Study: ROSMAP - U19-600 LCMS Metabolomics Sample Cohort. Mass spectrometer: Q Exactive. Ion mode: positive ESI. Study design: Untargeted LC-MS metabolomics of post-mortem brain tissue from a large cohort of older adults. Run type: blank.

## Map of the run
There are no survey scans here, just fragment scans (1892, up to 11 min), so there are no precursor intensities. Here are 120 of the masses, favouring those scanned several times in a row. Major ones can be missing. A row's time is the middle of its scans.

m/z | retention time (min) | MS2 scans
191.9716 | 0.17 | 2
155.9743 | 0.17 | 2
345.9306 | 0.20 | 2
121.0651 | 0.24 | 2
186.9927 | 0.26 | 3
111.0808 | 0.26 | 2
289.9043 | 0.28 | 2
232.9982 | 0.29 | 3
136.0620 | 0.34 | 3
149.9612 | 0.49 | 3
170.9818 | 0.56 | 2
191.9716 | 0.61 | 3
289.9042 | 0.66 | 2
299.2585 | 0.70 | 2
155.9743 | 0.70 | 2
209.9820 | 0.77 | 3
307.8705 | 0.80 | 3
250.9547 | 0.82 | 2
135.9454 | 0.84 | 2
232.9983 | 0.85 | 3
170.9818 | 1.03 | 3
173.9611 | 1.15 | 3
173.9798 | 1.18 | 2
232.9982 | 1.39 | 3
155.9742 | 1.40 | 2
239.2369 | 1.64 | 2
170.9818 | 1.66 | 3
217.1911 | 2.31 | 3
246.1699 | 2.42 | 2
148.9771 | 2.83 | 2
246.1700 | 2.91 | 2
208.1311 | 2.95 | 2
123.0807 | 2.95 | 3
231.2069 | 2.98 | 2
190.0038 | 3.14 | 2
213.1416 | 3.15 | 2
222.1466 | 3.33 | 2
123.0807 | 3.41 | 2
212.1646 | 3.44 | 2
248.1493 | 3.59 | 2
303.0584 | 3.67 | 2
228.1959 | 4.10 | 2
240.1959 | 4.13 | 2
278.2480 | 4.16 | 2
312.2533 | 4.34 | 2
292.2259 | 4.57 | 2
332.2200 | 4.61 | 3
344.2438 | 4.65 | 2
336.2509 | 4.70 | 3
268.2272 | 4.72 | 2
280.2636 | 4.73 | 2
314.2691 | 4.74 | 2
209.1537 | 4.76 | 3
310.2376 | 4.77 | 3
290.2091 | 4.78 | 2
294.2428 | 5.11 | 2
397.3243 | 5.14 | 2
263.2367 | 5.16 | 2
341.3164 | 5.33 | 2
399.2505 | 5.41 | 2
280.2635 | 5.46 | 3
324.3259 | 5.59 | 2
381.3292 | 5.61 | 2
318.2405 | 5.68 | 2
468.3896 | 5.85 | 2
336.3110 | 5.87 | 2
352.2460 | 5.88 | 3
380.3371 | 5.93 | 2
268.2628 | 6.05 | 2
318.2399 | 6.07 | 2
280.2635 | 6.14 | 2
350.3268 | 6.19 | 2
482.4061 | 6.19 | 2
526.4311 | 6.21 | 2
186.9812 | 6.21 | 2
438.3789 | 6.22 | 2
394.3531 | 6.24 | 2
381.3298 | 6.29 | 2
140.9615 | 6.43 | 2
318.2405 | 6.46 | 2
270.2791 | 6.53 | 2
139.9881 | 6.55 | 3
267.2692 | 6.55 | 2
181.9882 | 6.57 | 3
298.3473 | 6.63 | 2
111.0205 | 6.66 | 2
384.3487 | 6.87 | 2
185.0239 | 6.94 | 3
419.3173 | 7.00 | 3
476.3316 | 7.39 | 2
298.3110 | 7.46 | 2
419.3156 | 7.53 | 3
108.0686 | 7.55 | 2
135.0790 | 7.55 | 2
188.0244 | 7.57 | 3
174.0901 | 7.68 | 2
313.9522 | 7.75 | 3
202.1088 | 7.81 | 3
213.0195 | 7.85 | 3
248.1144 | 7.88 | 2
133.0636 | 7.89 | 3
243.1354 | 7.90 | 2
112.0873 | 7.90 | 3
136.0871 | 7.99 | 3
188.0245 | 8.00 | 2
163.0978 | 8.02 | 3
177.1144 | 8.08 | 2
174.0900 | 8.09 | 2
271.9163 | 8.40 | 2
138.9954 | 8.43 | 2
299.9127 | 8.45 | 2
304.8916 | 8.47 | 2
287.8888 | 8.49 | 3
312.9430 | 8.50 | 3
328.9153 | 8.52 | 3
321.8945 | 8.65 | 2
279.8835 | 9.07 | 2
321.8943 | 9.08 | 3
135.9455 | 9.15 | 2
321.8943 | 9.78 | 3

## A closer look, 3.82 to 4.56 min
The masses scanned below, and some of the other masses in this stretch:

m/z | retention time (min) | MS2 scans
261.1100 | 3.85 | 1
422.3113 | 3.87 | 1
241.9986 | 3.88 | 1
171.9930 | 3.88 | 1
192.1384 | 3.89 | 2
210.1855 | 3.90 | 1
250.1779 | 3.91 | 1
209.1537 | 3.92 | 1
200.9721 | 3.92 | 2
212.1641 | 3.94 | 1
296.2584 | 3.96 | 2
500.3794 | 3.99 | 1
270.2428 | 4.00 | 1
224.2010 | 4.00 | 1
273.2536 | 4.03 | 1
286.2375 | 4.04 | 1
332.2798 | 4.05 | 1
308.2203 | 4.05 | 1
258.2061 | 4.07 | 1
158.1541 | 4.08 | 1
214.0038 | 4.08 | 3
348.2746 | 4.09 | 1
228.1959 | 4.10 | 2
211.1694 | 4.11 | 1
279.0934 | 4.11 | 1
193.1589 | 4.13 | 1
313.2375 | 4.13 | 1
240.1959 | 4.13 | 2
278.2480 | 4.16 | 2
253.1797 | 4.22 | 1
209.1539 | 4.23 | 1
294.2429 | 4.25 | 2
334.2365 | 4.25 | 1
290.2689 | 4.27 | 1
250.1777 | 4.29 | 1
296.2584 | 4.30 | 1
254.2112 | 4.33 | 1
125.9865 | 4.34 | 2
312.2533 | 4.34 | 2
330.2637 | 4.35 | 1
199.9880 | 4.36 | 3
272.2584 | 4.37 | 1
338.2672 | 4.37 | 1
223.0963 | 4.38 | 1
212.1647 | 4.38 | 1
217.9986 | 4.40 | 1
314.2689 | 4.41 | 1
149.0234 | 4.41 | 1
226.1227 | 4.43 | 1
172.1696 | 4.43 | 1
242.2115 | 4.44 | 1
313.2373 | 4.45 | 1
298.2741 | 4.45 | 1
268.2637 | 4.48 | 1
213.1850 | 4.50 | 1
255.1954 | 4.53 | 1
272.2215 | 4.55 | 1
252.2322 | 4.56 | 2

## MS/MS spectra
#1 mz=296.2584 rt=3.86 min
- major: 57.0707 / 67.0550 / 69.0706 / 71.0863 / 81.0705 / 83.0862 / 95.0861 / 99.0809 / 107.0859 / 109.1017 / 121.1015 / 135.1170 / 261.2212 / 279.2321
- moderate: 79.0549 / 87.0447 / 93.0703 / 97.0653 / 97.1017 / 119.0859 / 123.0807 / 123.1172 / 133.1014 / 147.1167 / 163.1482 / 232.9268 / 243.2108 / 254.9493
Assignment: Composition C18H34NO2+; not identified further. (p = 0.99).
Fragment ions:
  279.2321 C18H31O2+
  261.2212 C18H29O+
  243.2108 C18H27+
  163.1482 C12H19+
  147.1167 C11H15+
  135.1170 C10H15+
  133.1014 C10H13+
  123.1172 C9H15+
  123.0807 C8H11O+
  121.1015 C9H13+
  119.0859 C9H11+
  109.1017 C8H13+
  107.0859 C8H11+
  99.0809 C6H11O+
  97.1017 C7H13+
  97.0653 C6H9O+
  95.0861 C7H11+
  93.0703 C7H9+
  87.0447 C4H7O2+
  83.0862 C6H11+
  81.0705 C6H9+
  79.0549 C6H7+
  71.0863 C5H11+
  69.0706 C5H9+
  67.0550 C5H7+
  57.0707 C4H9+

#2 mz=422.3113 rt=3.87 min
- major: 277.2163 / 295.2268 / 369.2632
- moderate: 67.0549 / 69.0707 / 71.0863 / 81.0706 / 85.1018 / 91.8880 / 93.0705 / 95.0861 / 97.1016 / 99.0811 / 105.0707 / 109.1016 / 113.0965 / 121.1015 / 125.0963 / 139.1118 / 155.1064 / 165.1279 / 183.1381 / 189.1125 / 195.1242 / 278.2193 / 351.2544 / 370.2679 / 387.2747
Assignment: Likely formula C21H40O7 ([M+NH4]+, ion C21H44NO7+). (p = 0.96).
Fragment ions:
  387.2747 C21H39O6+
  369.2632 C21H37O5+
  351.2544 C21H35O4+
  295.2268 C18H31O3+
  277.2163 C18H29O2+
  195.1242 C8H19O5+
  189.1125 C9H17O4+
  183.1381 C11H19O2+
  165.1279 C11H17O+
  155.1064 C9H15O2+
  139.1118 C9H15O+
  125.0963 C8H13O+
  121.1015 C9H13+
  113.0965 C7H13O+
  109.1016 C8H13+
  105.0707 C8H9+
  99.0811 C6H11O+
  97.1016 C7H13+
  95.0861 C7H11+
  93.0705 C7H9+
  85.1018 C6H13+
  81.0706 C6H9+
  71.0863 C5H11+
  69.0707 C5H9+
  67.0549 C5H7+

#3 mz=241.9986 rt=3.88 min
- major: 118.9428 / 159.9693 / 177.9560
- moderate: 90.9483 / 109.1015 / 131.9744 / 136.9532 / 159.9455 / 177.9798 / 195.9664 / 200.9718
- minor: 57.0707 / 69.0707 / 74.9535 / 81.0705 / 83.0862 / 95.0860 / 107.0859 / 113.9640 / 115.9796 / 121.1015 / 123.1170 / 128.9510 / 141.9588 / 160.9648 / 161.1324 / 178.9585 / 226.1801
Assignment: Likely inorganic or metal-containing ion. (p = 0.80)

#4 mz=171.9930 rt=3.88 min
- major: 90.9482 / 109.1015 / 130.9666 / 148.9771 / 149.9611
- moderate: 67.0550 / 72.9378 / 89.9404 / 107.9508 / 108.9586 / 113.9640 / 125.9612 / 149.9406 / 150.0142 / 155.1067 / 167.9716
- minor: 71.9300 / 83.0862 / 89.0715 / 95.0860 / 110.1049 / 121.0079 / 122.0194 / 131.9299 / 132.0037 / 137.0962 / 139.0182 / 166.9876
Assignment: Likely inorganic or metal-containing ion. (p = 0.80)

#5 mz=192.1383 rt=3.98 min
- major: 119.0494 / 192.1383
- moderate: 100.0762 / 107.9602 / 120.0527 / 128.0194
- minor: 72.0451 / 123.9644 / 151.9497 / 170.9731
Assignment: Composition C12H18NO+; not identified further. (p = 1.00).
Fragment ions:
  192.1383 C12H18NO+ (precursor)
  119.0494 C8H7O+
  100.0762 C5H10NO+

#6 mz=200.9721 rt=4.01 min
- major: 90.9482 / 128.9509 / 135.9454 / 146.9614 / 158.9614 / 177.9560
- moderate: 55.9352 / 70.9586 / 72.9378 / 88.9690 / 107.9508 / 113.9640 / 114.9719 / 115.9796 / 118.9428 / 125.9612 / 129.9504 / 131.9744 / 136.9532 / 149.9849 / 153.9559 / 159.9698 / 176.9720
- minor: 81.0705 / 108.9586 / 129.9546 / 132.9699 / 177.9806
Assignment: Reads as iron adduct ion (FeC5H7NO4+). (p = 0.97)

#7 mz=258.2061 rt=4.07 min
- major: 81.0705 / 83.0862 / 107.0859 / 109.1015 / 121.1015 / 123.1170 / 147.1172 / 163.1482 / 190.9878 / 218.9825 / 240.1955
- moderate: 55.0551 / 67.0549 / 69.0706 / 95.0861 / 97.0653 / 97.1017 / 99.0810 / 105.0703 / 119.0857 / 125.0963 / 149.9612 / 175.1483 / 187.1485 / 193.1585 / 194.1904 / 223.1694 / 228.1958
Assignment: Ion formula probably C14H28NO3+. (p = 0.82).
Fragment ions:
  228.1958 C13H26NO2+
  223.1694 C14H23O2+
  194.1904 C13H24N+
  193.1585 C13H21O+
  187.1485 C14H19+
  175.1483 C13H19+
  163.1482 C12H19+
  147.1172 C11H15+
  125.0963 C8H13O+
  123.1170 C9H15+
  121.1015 C9H13+
  119.0857 C9H11+
  109.1015 C8H13+
  107.0859 C8H11+
  105.0703 C8H9+
  99.0810 C6H11O+
  97.1017 C7H13+
  97.0653 C6H9O+
  95.0861 C7H11+
  83.0862 C6H11+
  81.0705 C6H9+
  69.0706 C5H9+
  67.0549 C5H7+
  55.0551 C4H7+

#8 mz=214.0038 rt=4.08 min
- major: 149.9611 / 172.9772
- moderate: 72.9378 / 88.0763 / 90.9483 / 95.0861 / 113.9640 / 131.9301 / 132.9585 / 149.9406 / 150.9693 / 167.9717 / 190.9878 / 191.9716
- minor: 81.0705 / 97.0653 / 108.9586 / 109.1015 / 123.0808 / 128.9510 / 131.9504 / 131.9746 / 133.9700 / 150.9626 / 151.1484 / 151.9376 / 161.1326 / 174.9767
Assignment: Likely inorganic or metal-containing ion. (p = 0.80)

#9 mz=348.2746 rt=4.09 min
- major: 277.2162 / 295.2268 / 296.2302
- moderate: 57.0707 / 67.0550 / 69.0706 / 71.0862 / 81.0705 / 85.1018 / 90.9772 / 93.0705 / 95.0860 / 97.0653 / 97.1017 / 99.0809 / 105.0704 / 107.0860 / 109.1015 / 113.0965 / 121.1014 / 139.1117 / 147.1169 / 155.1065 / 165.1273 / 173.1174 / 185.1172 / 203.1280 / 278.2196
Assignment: Tentatively the lipid FA 18:1;O3 (C18H34O5, [M+NH4]+). (p = 0.55).
Fragment ions:
  295.2268 C18H31O3+
  277.2162 C18H29O2+
  203.1280 C10H19O4+
  185.1172 C10H17O3+
  173.1174 C9H17O3+
  165.1273 C11H17O+
  155.1065 C9H15O2+
  147.1169 C11H15+
  139.1117 C9H15O+
  121.1014 C9H13+
  113.0965 C7H13O+
  109.1015 C8H13+
  107.0860 C8H11+
  105.0704 C8H9+
  99.0809 C6H11O+
  97.1017 C7H13+
  97.0653 C6H9O+
  95.0860 C7H11+
  93.0705 C7H9+
  85.1018 C6H13+
  81.0705 C6H9+
  71.0862 C5H11+
  69.0706 C5H9+
  67.0550 C5H7+
  57.0707 C4H9+

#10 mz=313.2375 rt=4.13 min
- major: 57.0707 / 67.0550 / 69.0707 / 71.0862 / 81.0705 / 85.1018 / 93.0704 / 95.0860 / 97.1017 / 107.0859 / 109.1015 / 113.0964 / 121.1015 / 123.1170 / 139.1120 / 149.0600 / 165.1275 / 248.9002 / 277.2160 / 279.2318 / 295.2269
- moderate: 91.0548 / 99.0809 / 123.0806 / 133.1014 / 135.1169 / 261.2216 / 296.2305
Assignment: Appears at about the same time as scan 9, and together they fit one molecule, C18H34O5, as [M+NH4]+ there and [M+H-H2O]+ here. So this ion is probably C18H33O4+.
Fragment ions:
  295.2269 C18H31O3+
  277.2160 C18H29O2+
  165.1275 C11H17O+
  149.0600 C9H9O2+
  139.1120 C9H15O+
  135.1169 C10H15+
  133.1014 C10H13+
  123.1170 C9H15+
  123.0806 C8H11O+
  121.1015 C9H13+
  113.0964 C7H13O+
  109.1015 C8H13+
  107.0859 C8H11+
  99.0809 C6H11O+
  97.1017 C7H13+
  95.0860 C7H11+
  93.0704 C7H9+
  91.0548 C7H7+
  85.1018 C6H13+
  81.0705 C6H9+
  71.0862 C5H11+
  69.0707 C5H9+
  67.0550 C5H7+
  57.0707 C4H9+
Candidates for C18H32O4 [M+H]+, with the chance of each:
  10,12-dioxooctadecanoic acid, CCCCCCC(=O)CC(=O)CCCCCCCCC(=O)O 0.13
  none of these 0.87

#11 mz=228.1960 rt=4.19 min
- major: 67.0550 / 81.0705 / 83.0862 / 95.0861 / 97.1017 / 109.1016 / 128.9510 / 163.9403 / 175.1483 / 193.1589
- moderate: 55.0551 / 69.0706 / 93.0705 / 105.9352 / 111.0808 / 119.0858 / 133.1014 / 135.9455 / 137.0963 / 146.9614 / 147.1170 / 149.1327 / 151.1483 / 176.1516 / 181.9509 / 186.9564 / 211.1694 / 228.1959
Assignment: Composition C13H26NO2+; not identified further. (p = 1.00).
Fragment ions:
  228.1959 C13H26NO2+ (precursor)
  211.1694 C13H23O2+
  193.1589 C13H21O+
  175.1483 C13H19+
  151.1483 C11H19+
  149.1327 C11H17+
  147.1170 C11H15+
  133.1014 C10H13+
  119.0858 C9H11+
  111.0808 C7H11O+
  109.1016 C8H13+
  97.1017 C7H13+
  95.0861 C7H11+
  93.0705 C7H9+
  83.0862 C6H11+
  81.0705 C6H9+
  69.0706 C5H9+
  67.0550 C5H7+
  55.0551 C4H7+

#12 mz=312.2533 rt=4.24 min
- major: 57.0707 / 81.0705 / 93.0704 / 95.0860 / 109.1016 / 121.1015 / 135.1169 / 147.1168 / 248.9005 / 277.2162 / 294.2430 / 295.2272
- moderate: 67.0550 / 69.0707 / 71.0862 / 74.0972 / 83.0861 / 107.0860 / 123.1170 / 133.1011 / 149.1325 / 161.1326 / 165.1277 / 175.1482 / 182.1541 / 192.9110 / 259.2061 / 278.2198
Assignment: Composition C18H34NO3+; not identified further. (p = 1.00).
Fragment ions:
  295.2272 C18H31O3+
  294.2430 C18H32NO2+
  277.2162 C18H29O2+
  259.2061 C18H27O+
  182.1541 C11H20NO+
  165.1277 C11H17O+
  161.1326 C12H17+
  149.1325 C11H17+
  147.1168 C11H15+
  135.1169 C10H15+
  133.1011 C10H13+
  123.1170 C9H15+
  121.1015 C9H13+
  109.1016 C8H13+
  107.0860 C8H11+
  95.0860 C7H11+
  93.0704 C7H9+
  83.0861 C6H11+
  81.0705 C6H9+
  71.0862 C5H11+
  69.0707 C5H9+
  67.0550 C5H7+
  57.0707 C4H9+

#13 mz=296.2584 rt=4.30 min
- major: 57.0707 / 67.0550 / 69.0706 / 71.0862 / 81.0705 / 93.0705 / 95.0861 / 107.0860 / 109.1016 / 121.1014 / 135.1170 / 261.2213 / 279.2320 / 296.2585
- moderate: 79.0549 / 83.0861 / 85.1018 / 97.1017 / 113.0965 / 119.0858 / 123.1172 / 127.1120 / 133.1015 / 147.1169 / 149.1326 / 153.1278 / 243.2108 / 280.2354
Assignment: Composition C18H34NO2+; not identified further. (p = 1.00).
Fragment ions:
  296.2585 C18H34NO2+ (precursor)
  279.2320 C18H31O2+
  261.2213 C18H29O+
  243.2108 C18H27+
  153.1278 C10H17O+
  149.1326 C11H17+
  147.1169 C11H15+
  135.1170 C10H15+
  133.1015 C10H13+
  127.1120 C8H15O+
  123.1172 C9H15+
  121.1014 C9H13+
  119.0858 C9H11+
  113.0965 C7H13O+
  109.1016 C8H13+
  107.0860 C8H11+
  97.1017 C7H13+
  95.0861 C7H11+
  93.0705 C7H9+
  85.1018 C6H13+
  83.0861 C6H11+
  81.0705 C6H9+
  79.0549 C6H7+
  71.0862 C5H11+
  69.0706 C5H9+
  67.0550 C5H7+
  57.0707 C4H9+

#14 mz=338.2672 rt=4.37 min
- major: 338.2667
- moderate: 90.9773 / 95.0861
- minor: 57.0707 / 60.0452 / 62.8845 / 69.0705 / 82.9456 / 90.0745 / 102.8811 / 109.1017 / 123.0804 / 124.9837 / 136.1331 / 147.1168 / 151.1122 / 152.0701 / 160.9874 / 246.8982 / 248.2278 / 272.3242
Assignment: Composition C18H37NNaO3+; not identified further. Another ion of the same compound would help confirm this.

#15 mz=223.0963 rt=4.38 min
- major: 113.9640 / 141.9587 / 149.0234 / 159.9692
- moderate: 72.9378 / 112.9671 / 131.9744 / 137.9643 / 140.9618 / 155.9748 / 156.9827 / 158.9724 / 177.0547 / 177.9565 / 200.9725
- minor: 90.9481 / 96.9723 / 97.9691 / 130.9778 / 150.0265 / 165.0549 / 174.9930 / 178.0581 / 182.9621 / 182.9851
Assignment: [M+H]+ of C12H14O4, probably Diethyl phthalate, CCOC(=O)c1ccccc1C(=O)OCC. Much of the strong signal is not assigned to this ion.

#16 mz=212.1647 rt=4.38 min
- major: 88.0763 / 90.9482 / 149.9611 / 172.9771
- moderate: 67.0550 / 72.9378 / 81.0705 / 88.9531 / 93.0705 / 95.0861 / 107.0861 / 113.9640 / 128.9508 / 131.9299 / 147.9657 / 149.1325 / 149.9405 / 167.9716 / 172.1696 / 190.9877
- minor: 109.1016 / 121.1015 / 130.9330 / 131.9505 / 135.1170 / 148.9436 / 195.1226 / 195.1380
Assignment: Composition C12H22NO2+; not identified further. Much of the strong signal is not assigned to this ion.

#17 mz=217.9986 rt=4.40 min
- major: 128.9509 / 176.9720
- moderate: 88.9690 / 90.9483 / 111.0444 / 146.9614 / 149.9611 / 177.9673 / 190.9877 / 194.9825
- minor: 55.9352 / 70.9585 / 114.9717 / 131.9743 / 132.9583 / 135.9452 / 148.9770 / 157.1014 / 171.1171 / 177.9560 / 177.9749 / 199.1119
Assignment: Likely inorganic or metal-containing ion. (p = 0.80)

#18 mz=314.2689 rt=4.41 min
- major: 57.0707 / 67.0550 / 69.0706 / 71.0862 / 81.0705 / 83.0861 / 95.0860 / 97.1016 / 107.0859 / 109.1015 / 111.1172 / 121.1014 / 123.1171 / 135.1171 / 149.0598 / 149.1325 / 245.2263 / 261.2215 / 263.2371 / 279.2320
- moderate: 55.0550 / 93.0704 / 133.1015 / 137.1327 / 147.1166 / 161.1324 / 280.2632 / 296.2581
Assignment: Composition C18H36NO3+; not identified further. (p = 1.00).
Fragment ions:
  279.2320 C18H31O2+
  261.2215 C18H29O+
  161.1324 C12H17+
  149.1325 C11H17+
  147.1166 C11H15+
  137.1327 C10H17+
  135.1171 C10H15+
  133.1015 C10H13+
  123.1171 C9H15+
  121.1014 C9H13+
  111.1172 C8H15+
  109.1015 C8H13+
  107.0859 C8H11+
  97.1016 C7H13+
  95.0860 C7H11+
  93.0704 C7H9+
  83.0861 C6H11+
  81.0705 C6H9+
  71.0862 C5H11+
  69.0706 C5H9+
  67.0550 C5H7+
  57.0707 C4H9+
  55.0550 C4H7+

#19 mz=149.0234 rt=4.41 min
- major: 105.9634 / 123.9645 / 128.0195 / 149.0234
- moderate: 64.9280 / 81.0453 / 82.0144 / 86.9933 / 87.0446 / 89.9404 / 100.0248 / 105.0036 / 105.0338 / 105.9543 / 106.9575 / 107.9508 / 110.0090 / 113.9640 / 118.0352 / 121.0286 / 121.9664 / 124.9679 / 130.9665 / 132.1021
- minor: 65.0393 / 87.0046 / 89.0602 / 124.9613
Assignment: Ion formula probably C8H5O3+. Possibly formed in the source. Much of the strong signal is not assigned to this ion.

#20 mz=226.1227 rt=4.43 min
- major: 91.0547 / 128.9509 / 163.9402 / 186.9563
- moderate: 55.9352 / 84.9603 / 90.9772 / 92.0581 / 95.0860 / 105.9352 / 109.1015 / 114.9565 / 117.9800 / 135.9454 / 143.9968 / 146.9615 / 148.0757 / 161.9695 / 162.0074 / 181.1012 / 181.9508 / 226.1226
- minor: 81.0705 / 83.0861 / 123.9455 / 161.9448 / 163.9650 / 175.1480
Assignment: Ion formula probably C15H16NO+. Much of the strong signal is not assigned to this ion.

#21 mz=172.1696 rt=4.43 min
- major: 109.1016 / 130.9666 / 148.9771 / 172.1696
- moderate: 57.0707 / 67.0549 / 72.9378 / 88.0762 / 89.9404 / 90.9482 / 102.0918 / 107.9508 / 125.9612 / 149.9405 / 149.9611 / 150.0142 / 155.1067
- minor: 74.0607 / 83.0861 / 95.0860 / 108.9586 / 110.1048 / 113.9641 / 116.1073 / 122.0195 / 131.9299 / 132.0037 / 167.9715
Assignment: Likely formula C10H21NO ([M+H]+, ion C10H22NO+).

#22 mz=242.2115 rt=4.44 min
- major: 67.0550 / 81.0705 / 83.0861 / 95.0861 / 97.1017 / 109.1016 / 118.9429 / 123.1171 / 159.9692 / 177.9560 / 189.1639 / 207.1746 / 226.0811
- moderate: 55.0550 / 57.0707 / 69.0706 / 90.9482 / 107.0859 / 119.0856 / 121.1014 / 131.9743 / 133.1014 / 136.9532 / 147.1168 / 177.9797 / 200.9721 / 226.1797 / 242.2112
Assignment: Likely formula C14H24O2 ([M+NH4]+, ion C14H28NO2+). This scan alone may not settle the call. (p = 0.76).
Fragment ions:
  242.2112 C14H28NO2+ (precursor)
  207.1746 C14H23O+
  189.1639 C14H21+
  147.1168 C11H15+
  133.1014 C10H13+
  123.1171 C9H15+
  121.1014 C9H13+
  119.0856 C9H11+
  109.1016 C8H13+
  107.0859 C8H11+
  97.1017 C7H13+
  95.0861 C7H11+
  83.0861 C6H11+
  81.0705 C6H9+
  69.0706 C5H9+
  67.0550 C5H7+
  57.0707 C4H9+
  55.0550 C4H7+

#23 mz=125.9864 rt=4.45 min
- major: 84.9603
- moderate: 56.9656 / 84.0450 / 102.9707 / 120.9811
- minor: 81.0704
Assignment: Reads as calcium adduct ion (CaC3H4NO2+). (p = 0.65)

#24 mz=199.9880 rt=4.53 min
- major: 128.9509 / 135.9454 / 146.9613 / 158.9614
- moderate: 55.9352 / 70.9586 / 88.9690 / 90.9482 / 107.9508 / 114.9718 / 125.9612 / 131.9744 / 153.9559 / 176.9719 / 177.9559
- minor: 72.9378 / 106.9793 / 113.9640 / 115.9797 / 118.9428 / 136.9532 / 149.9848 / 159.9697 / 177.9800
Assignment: Likely inorganic or metal-containing ion. (p = 0.80)

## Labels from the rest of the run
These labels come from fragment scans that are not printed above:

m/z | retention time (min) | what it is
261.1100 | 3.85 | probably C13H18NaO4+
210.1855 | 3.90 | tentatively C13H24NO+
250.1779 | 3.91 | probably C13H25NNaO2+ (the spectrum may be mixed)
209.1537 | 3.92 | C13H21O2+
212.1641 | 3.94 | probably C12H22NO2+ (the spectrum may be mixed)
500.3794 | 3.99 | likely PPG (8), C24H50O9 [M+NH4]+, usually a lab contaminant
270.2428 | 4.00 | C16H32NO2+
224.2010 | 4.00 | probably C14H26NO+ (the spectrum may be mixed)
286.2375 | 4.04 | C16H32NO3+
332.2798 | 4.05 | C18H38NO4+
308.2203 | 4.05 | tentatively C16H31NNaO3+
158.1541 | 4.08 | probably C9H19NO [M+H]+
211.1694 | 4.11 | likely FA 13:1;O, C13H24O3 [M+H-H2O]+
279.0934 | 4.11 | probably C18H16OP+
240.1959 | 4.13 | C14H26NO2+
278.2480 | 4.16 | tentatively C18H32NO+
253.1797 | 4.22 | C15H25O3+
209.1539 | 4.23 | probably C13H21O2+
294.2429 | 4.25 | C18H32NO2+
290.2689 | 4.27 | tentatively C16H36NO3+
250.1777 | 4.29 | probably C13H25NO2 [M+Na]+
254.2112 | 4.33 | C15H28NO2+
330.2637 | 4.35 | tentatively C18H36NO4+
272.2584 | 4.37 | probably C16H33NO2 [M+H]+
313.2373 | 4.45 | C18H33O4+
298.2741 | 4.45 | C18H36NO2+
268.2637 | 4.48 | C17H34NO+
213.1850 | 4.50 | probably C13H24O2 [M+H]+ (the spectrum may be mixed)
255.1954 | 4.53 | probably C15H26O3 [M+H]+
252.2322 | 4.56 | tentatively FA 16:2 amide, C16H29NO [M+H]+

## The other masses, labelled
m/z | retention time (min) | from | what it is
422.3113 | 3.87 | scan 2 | probably C21H40O7 [M+NH4]+
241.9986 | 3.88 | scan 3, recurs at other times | probably an inorganic or metal-containing ion (perhaps background, or a peak's tail)
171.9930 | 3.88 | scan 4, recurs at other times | probably an inorganic or metal-containing ion (perhaps background, or a peak's tail)
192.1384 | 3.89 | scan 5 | C12H18NO+
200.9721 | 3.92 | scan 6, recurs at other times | probably an iron adduct ion (perhaps background, or a peak's tail)
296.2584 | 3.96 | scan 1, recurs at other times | C18H34NO2+ (perhaps background, or a peak's tail)
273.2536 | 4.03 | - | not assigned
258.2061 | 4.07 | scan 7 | tentatively C14H28NO3+
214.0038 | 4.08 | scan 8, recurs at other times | probably an inorganic or metal-containing ion (perhaps background, or a peak's tail)
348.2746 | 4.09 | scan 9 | tentatively FA 18:1;O3, C18H34O5 [M+NH4]+
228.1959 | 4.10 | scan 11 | C13H26NO2+
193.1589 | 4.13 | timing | probably [M+H-2H2O]+ of the molecule that gives 211.1694 (likely FA 13:1;O)
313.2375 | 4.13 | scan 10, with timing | probably [M+H-H2O]+ of the molecule that gives 348.2746 (tentatively FA 18:1;O3)
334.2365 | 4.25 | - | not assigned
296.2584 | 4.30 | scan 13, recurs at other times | C18H34NO2+ (perhaps background, or a peak's tail)
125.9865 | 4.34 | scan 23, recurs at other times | probably a calcium adduct ion (perhaps background, or a peak's tail)
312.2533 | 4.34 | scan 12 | C18H34NO3+
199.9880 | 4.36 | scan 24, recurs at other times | probably an inorganic or metal-containing ion (perhaps background, or a peak's tail)
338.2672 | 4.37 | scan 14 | probably C18H37NNaO3+
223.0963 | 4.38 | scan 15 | likely Diethyl phthalate, C12H14O4 [M+H]+ (the spectrum may be mixed), usually a lab contaminant
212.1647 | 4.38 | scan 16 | probably C12H22NO2+ (the spectrum may be mixed)
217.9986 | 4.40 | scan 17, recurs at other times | probably an inorganic or metal-containing ion (perhaps background, or a peak's tail)
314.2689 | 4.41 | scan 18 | C18H36NO3+
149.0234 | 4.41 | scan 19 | tentatively C8H5O3+ (the spectrum may be mixed)
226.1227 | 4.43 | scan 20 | tentatively C15H16NO+ (the spectrum may be mixed)
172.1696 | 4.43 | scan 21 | probably C10H21NO [M+H]+
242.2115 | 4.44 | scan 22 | probably C14H24O2 [M+NH4]+
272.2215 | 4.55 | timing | probably [M+NH4]+ of the molecule that gives 255.1954 (C15H26O3)

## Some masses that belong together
- At 4.09 min, 2 masses probably come from one molecule, tentatively FA 18:1;O3 (C18H34O5): 348.2746 [M+NH4]+ and 313.2375 [M+H-H2O]+.
- At 4.11 min, 2 masses probably come from one molecule, likely FA 13:1;O (C13H24O3): 211.1694 [M+H-H2O]+ and 193.1589 [M+H-2H2O]+.
- At 4.53 min, 2 masses probably come from one molecule, C15H26O3: 255.1954 [M+H]+ and 272.2215 [M+NH4]+.